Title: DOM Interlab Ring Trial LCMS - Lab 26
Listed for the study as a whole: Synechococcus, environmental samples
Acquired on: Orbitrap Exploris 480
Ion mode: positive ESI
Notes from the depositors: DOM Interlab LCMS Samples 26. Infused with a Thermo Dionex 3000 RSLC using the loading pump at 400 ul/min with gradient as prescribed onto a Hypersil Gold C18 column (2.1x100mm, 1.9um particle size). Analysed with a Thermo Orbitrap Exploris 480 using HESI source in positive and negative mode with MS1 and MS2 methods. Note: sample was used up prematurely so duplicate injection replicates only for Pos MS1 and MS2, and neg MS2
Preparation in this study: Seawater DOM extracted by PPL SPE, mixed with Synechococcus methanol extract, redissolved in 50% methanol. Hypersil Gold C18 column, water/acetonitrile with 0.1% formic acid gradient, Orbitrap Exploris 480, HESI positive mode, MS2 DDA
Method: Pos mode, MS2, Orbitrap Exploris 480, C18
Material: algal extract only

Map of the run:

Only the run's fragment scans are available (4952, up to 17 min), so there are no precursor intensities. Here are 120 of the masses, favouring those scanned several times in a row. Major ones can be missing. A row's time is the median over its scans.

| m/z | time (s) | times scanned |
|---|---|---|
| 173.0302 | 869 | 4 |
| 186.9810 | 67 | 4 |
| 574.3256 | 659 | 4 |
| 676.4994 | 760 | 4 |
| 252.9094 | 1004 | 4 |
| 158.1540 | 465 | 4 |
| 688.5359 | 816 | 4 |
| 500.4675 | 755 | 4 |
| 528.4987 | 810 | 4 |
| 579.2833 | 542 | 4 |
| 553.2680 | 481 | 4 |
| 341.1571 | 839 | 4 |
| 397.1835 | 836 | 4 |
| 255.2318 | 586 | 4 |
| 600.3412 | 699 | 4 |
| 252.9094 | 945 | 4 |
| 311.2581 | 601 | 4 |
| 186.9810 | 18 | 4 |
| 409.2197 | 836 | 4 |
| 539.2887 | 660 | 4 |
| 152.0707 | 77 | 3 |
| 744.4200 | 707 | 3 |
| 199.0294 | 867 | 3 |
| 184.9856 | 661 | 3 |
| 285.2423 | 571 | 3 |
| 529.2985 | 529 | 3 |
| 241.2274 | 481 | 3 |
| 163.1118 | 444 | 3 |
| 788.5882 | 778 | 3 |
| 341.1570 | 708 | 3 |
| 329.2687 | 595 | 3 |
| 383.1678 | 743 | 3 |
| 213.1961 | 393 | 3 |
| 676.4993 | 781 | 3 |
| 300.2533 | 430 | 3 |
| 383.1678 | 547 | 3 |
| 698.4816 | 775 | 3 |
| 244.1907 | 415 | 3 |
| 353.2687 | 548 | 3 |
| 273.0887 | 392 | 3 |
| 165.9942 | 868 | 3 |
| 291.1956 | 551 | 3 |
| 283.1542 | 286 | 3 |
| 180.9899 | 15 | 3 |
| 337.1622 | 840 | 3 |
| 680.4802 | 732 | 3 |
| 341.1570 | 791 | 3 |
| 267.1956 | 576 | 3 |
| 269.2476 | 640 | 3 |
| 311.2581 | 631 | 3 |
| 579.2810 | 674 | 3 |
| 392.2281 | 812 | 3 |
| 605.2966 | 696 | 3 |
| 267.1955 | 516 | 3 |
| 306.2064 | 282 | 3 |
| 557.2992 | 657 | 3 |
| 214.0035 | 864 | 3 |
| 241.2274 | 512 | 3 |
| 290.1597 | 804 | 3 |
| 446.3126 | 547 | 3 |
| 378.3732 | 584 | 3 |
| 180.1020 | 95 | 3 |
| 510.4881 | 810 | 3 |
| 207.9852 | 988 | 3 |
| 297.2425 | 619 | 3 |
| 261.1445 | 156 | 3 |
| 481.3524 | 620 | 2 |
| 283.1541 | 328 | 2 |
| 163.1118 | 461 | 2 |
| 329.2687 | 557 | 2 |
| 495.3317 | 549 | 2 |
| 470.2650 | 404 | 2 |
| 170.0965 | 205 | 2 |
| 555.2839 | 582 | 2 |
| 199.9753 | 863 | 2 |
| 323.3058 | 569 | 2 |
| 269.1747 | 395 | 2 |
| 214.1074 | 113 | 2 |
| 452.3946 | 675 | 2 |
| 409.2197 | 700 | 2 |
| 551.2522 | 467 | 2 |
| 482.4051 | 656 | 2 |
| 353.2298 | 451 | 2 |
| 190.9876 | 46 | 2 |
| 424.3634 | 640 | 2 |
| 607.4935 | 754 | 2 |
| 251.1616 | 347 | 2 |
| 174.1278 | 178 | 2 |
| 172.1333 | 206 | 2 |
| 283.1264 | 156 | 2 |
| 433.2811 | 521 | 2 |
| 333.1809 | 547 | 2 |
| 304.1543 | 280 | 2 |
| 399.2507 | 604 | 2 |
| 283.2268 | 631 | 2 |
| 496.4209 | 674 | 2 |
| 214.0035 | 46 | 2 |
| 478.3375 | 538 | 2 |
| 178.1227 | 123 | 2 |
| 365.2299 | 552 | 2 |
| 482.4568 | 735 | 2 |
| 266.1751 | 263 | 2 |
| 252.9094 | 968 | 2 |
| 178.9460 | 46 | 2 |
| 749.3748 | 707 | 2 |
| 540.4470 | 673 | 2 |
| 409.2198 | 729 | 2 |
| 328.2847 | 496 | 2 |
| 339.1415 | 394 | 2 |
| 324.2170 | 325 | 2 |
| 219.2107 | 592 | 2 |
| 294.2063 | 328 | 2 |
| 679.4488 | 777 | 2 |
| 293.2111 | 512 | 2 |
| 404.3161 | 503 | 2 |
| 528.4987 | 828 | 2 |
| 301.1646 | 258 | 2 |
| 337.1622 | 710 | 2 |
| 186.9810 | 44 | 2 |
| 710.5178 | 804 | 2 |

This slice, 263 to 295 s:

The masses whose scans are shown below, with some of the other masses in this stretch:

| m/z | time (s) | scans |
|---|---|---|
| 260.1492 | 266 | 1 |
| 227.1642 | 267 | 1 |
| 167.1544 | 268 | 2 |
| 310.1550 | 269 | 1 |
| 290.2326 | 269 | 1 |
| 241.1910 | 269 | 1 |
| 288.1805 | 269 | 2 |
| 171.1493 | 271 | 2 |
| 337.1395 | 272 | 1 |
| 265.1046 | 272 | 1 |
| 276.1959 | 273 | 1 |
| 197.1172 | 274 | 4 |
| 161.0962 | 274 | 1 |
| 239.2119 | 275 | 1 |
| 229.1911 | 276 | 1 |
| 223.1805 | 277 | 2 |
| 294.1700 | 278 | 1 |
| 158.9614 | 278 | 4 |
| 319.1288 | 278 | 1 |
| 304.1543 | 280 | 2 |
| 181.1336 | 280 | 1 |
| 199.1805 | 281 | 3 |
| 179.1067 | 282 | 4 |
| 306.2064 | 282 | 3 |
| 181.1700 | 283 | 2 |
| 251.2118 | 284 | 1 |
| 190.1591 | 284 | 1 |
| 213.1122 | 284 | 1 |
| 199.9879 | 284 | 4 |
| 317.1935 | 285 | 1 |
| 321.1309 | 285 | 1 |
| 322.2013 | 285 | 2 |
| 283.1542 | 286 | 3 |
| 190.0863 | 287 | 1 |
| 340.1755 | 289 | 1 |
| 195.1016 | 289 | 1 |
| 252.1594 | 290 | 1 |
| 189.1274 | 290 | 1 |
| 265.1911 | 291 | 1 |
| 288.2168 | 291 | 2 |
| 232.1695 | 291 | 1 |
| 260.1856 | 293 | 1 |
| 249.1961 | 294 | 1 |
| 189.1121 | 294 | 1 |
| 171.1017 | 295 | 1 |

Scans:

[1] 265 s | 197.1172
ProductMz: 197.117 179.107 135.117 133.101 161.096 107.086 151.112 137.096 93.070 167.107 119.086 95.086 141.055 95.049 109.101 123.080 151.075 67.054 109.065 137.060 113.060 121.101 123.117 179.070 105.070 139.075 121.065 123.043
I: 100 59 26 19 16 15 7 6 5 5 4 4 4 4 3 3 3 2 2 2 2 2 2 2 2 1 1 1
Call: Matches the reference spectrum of Loliolide. Formula C11H16O3, ion [M+H]+, structure CC1(C)CC(O)CC2(C)OC(=O)C=C12.
Peaks:
  197.117 precursor
  179.107 C11H15O2+
  161.096 C11H13O+
  151.112 C10H15O+
  151.075 C9H11O2+
  137.096 C9H13O+
  137.060 C8H9O2+
  135.117 C10H15+
  133.101 C10H13+
  123.117 C9H15+
  123.080 C8H11O+
  123.043 C7H7O2+
  121.065 C8H9O+
  119.086 C9H11+
  113.060 C6H9O2+
  109.101 C8H13+
  109.065 C7H9O+
  107.086 C8H11+
  105.070 C8H9+
  95.086 C7H11+
  95.049 C6H7O+
  93.070 C7H9+

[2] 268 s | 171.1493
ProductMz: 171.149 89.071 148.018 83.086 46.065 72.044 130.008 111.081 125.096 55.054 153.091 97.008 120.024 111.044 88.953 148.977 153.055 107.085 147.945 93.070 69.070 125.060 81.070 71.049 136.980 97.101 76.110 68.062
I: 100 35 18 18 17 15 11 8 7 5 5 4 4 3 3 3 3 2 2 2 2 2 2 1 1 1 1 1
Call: Ion C9H19N2O+, likely [M+H]+ of C9H18N2O; structure open.
Peaks:
  171.149 precursor
  125.096 C8H13O+
  111.081 C7H11O+
  107.085 C8H11+
  93.070 C7H9+
  89.071 C3H9N2O+
  83.086 C6H11+
  81.070 C6H9+
  72.044 C3H6NO+
  71.049 C4H7O+
  69.070 C5H9+
  55.054 C4H7+
  46.065 C2H8N+
Possible structures for C9H18N2O [M+H]+ (probability):
  3-Cyclohexyl-1,1-dimethylurea, CN(C)C(=O)NC1CCCCC1: 0.44
  other: 0.56

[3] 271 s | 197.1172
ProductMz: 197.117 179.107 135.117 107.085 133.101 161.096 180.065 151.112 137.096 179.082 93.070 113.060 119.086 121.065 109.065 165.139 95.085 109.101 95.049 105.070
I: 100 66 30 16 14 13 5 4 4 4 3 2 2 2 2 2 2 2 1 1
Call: [M+H]+, C11H16O3, CC1(C)CC(O)CC2(C)OC(=O)C=C12, Loliolide [level 2].
Peaks:
  197.117 precursor
  179.107 C11H15O2+
  161.096 C11H13O+
  151.112 C10H15O+
  137.096 C9H13O+
  135.117 C10H15+
  133.101 C10H13+
  121.065 C8H9O+
  119.086 C9H11+
  113.060 C6H9O2+
  109.101 C8H13+
  109.065 C7H9O+
  107.085 C8H11+
  105.070 C8H9+
  95.085 C7H11+
  95.049 C6H7O+
  93.070 C7H9+

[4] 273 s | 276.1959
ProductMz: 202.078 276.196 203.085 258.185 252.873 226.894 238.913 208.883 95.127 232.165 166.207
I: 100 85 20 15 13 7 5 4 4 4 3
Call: Tentative composition C17H26NO2+. Some main peaks are unassigned, so the spectrum may be mixed.

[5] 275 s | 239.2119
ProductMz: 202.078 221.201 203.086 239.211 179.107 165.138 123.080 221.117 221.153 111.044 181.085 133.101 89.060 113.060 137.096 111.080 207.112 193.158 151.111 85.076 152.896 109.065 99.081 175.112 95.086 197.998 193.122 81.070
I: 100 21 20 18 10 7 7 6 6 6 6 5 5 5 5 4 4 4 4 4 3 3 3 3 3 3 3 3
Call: Tentative composition C14H27N2O+. The call may need more than this one scan. Some main peaks are unassigned, so the spectrum may be mixed.

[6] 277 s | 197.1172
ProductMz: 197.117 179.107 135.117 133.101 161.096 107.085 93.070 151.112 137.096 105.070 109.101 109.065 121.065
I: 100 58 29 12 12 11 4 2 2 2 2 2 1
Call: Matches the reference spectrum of Loliolide. Formula C11H16O3, ion [M+H]+, structure CC1(C)CC(O)CC2(C)OC(=O)C=C12.
Peaks:
  197.117 precursor
  179.107 C11H15O2+
  161.096 C11H13O+
  151.112 C10H15O+
  137.096 C9H13O+
  135.117 C10H15+
  133.101 C10H13+
  121.065 C8H9O+
  109.101 C8H13+
  109.065 C7H9O+
  107.085 C8H11+
  105.070 C8H9+
  93.070 C7H9+

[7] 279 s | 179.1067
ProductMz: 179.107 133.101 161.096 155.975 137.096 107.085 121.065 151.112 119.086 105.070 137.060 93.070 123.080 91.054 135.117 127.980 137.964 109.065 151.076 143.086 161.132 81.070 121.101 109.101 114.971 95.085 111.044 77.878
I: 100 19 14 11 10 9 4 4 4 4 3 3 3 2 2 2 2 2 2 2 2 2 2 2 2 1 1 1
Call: Composition C11H15O2+; not identified further.
Peaks:
  179.107 precursor
  161.096 C11H13O+
  151.112 C10H15O+
  151.076 C9H11O2+
  143.086 C11H11+
  137.096 C9H13O+
  137.060 C8H9O2+
  135.117 C10H15+
  133.101 C10H13+
  123.080 C8H11O+
  121.101 C9H13+
  121.065 C8H9O+
  119.086 C9H11+
  111.044 C6H7O2+
  109.101 C8H13+
  109.065 C7H9O+
  107.085 C8H11+
  105.070 C8H9+
  95.085 C7H11+
  93.070 C7H9+
  91.054 C7H7+
  81.070 C6H9+

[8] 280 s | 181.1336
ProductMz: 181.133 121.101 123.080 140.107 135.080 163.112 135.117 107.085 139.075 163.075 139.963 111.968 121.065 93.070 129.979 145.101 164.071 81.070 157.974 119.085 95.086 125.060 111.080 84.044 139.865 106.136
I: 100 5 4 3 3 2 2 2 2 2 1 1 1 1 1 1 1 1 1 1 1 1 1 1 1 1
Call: Tentative composition C10H17N2O+.
Peaks:
  181.133 precursor
  140.107 C8H14NO+
  135.080 C9H11O+
  123.080 C8H11O+
  121.101 C9H13+
  121.065 C8H9O+
  119.085 C9H11+
  111.080 C7H11O+
  107.085 C8H11+
  95.086 C7H11+
  93.070 C7H9+
  84.044 C4H6NO+
  81.070 C6H9+

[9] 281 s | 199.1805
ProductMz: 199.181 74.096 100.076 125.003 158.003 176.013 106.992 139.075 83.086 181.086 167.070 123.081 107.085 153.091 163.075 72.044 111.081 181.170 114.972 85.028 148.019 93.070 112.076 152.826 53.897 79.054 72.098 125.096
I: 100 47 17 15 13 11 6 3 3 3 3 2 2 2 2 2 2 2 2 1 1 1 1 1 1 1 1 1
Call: Ion C11H23N2O+, likely [M+H]+ of C11H22N2O; structure open.
Peaks:
  199.181 precursor
  107.085 C8H11+
  100.076 C5H10NO+
  83.086 C6H11+
  74.096 C4H12N+
Possible structures for C11H22N2O [M+H]+ (probability):
  3-cyclohexyl-1,1-diethylurea, CCN(CC)C(=O)NC1CCCCC1: 0.46
  other: 0.54

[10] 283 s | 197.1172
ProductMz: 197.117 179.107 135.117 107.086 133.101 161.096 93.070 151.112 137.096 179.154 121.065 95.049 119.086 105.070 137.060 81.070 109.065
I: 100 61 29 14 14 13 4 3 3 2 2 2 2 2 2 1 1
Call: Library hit: Loliolide; C11H16O3; [M+H]+; CC1(C)CC(O)CC2(C)OC(=O)C=C12.
Peaks:
  197.117 precursor
  179.107 C11H15O2+
  161.096 C11H13O+
  151.112 C10H15O+
  137.096 C9H13O+
  137.060 C8H9O2+
  135.117 C10H15+
  133.101 C10H13+
  121.065 C8H9O+
  119.086 C9H11+
  109.065 C7H9O+
  107.086 C8H11+
  105.070 C8H9+
  95.049 C6H7O+
  93.070 C7H9+
  81.070 C6H9+

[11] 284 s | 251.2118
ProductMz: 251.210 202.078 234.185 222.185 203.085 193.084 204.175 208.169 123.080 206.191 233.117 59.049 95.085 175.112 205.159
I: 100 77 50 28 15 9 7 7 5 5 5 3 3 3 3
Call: Mass differences fit NH3 to 234.185. Fragments with one fitting formula: 123.080 C8H11O+. No formula scored well. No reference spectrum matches.

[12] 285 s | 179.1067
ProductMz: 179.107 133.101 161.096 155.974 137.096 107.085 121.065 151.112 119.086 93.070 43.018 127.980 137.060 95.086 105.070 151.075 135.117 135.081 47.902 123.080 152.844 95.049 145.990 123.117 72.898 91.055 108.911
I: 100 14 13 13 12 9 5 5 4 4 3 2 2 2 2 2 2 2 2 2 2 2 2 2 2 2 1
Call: Composition C11H15O2+; not identified further.
Peaks:
  179.107 precursor
  161.096 C11H13O+
  151.112 C10H15O+
  151.075 C9H11O2+
  137.096 C9H13O+
  137.060 C8H9O2+
  135.117 C10H15+
  135.081 C9H11O+
  133.101 C10H13+
  123.117 C9H15+
  123.080 C8H11O+
  121.065 C8H9O+
  119.086 C9H11+
  107.085 C8H11+
  105.070 C8H9+
  95.086 C7H11+
  95.049 C6H7O+
  93.070 C7H9+
  91.055 C7H7+
  43.018 C2H3O+

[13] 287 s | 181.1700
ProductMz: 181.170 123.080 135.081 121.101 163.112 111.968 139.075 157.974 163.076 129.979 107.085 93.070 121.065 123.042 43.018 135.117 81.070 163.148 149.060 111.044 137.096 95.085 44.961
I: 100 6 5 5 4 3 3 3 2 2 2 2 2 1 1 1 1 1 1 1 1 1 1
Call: Composition C11H21N2+; not identified further. This ion alone may not settle the call.

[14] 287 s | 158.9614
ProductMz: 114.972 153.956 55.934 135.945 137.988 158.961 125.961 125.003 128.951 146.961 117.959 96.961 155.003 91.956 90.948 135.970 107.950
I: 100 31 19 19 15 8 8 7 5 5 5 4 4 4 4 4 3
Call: Likely salt cluster ion.

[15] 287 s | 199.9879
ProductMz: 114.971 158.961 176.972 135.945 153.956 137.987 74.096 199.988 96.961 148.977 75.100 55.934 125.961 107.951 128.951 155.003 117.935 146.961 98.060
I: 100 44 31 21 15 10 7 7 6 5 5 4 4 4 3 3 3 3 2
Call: Likely inorganic or metal-containing ion.

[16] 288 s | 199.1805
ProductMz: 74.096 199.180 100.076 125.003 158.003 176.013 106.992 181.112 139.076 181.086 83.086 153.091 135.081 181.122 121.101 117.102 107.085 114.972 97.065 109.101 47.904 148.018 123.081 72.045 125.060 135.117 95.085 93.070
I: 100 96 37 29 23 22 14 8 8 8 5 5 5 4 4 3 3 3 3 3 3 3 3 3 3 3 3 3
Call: Tentatively 3-cyclohexyl-1,1-diethylurea, CCN(CC)C(=O)NC1CCCCC1 or a related isomer (C11H22N2O, [M+H]+).
Peaks:
  199.180 precursor
  100.076 C5H10NO+
  83.086 C6H11+
  74.096 C4H12N+
Possible structures for C11H22N2O [M+H]+ (probability):
  3-cyclohexyl-1,1-diethylurea, CCN(CC)C(=O)NC1CCCCC1: 0.47
  other: 0.53

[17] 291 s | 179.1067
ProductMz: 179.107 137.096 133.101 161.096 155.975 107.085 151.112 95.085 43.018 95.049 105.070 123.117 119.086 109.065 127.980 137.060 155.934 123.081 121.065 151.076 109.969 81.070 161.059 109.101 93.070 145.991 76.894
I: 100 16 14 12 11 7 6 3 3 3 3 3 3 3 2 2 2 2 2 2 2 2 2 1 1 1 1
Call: Composition C11H15O2+; not identified further.
Peaks:
  179.107 precursor
  161.096 C11H13O+
  151.112 C10H15O+
  151.076 C9H11O2+
  137.096 C9H13O+
  137.060 C8H9O2+
  133.101 C10H13+
  123.117 C9H15+
  123.081 C8H11O+
  121.065 C8H9O+
  119.086 C9H11+
  109.101 C8H13+
  109.065 C7H9O+
  107.085 C8H11+
  105.070 C8H9+
  95.085 C7H11+
  95.049 C6H7O+
  93.070 C7H9+
  81.070 C6H9+
  43.018 C2H3O+

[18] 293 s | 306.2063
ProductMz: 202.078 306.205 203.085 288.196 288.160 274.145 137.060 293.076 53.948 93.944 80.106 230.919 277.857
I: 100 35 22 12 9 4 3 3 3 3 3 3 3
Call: Tentative composition C18H28NO3+. Some main peaks are unassigned, so the spectrum may be mixed.

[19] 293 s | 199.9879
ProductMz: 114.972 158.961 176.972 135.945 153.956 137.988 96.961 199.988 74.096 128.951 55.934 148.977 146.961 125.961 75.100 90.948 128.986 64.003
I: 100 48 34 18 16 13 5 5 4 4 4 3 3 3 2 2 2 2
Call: Likely inorganic or metal-containing ion.

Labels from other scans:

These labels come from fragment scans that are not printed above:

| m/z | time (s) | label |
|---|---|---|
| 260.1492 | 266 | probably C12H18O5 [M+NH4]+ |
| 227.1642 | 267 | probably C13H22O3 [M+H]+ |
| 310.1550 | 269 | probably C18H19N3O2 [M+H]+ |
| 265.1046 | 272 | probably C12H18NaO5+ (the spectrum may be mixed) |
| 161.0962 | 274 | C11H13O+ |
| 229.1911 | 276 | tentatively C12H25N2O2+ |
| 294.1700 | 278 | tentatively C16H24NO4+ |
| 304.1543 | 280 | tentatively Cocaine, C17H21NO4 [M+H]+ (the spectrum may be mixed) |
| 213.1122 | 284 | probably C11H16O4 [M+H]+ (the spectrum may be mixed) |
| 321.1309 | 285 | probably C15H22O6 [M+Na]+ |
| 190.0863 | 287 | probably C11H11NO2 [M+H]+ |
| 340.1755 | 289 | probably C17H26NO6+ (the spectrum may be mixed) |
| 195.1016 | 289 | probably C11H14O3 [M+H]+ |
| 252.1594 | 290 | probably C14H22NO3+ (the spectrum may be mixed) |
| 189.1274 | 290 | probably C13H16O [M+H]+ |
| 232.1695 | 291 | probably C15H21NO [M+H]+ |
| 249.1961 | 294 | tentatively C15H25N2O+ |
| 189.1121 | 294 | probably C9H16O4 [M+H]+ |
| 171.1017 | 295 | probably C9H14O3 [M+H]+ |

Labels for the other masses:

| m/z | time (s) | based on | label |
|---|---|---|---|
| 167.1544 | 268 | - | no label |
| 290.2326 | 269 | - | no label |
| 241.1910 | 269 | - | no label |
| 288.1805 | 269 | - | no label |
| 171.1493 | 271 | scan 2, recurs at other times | probably C9H18N2O [M+H]+ (perhaps background, or a peak's tail) |
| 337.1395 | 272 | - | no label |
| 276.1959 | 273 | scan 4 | tentatively C17H26NO2+ (the spectrum may be mixed) |
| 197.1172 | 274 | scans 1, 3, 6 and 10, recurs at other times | putatively Loliolide, C11H16O3 [M+H]+ (perhaps background, or a peak's tail) |
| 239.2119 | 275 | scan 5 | tentatively C14H27N2O+ (the spectrum may be mixed) |
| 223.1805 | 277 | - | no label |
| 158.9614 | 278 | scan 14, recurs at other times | probably a salt cluster ion (perhaps background, or a peak's tail) |
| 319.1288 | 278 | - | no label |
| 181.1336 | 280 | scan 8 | tentatively C10H17N2O+ |
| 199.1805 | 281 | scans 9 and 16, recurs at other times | tentatively 3-cyclohexyl-1,1-diethylurea or an isomer, C11H22N2O [M+H]+ (perhaps background, or a peak's tail) |
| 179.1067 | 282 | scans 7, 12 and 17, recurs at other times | C11H15O2+ (perhaps background, or a peak's tail) |
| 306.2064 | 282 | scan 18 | tentatively C18H28NO3+ (the spectrum may be mixed) |
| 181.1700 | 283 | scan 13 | probably C11H21N2+ |
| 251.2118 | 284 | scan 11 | no label |
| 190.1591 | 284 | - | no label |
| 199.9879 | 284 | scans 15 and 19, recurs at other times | probably an inorganic or metal-containing ion (perhaps background, or a peak's tail) |
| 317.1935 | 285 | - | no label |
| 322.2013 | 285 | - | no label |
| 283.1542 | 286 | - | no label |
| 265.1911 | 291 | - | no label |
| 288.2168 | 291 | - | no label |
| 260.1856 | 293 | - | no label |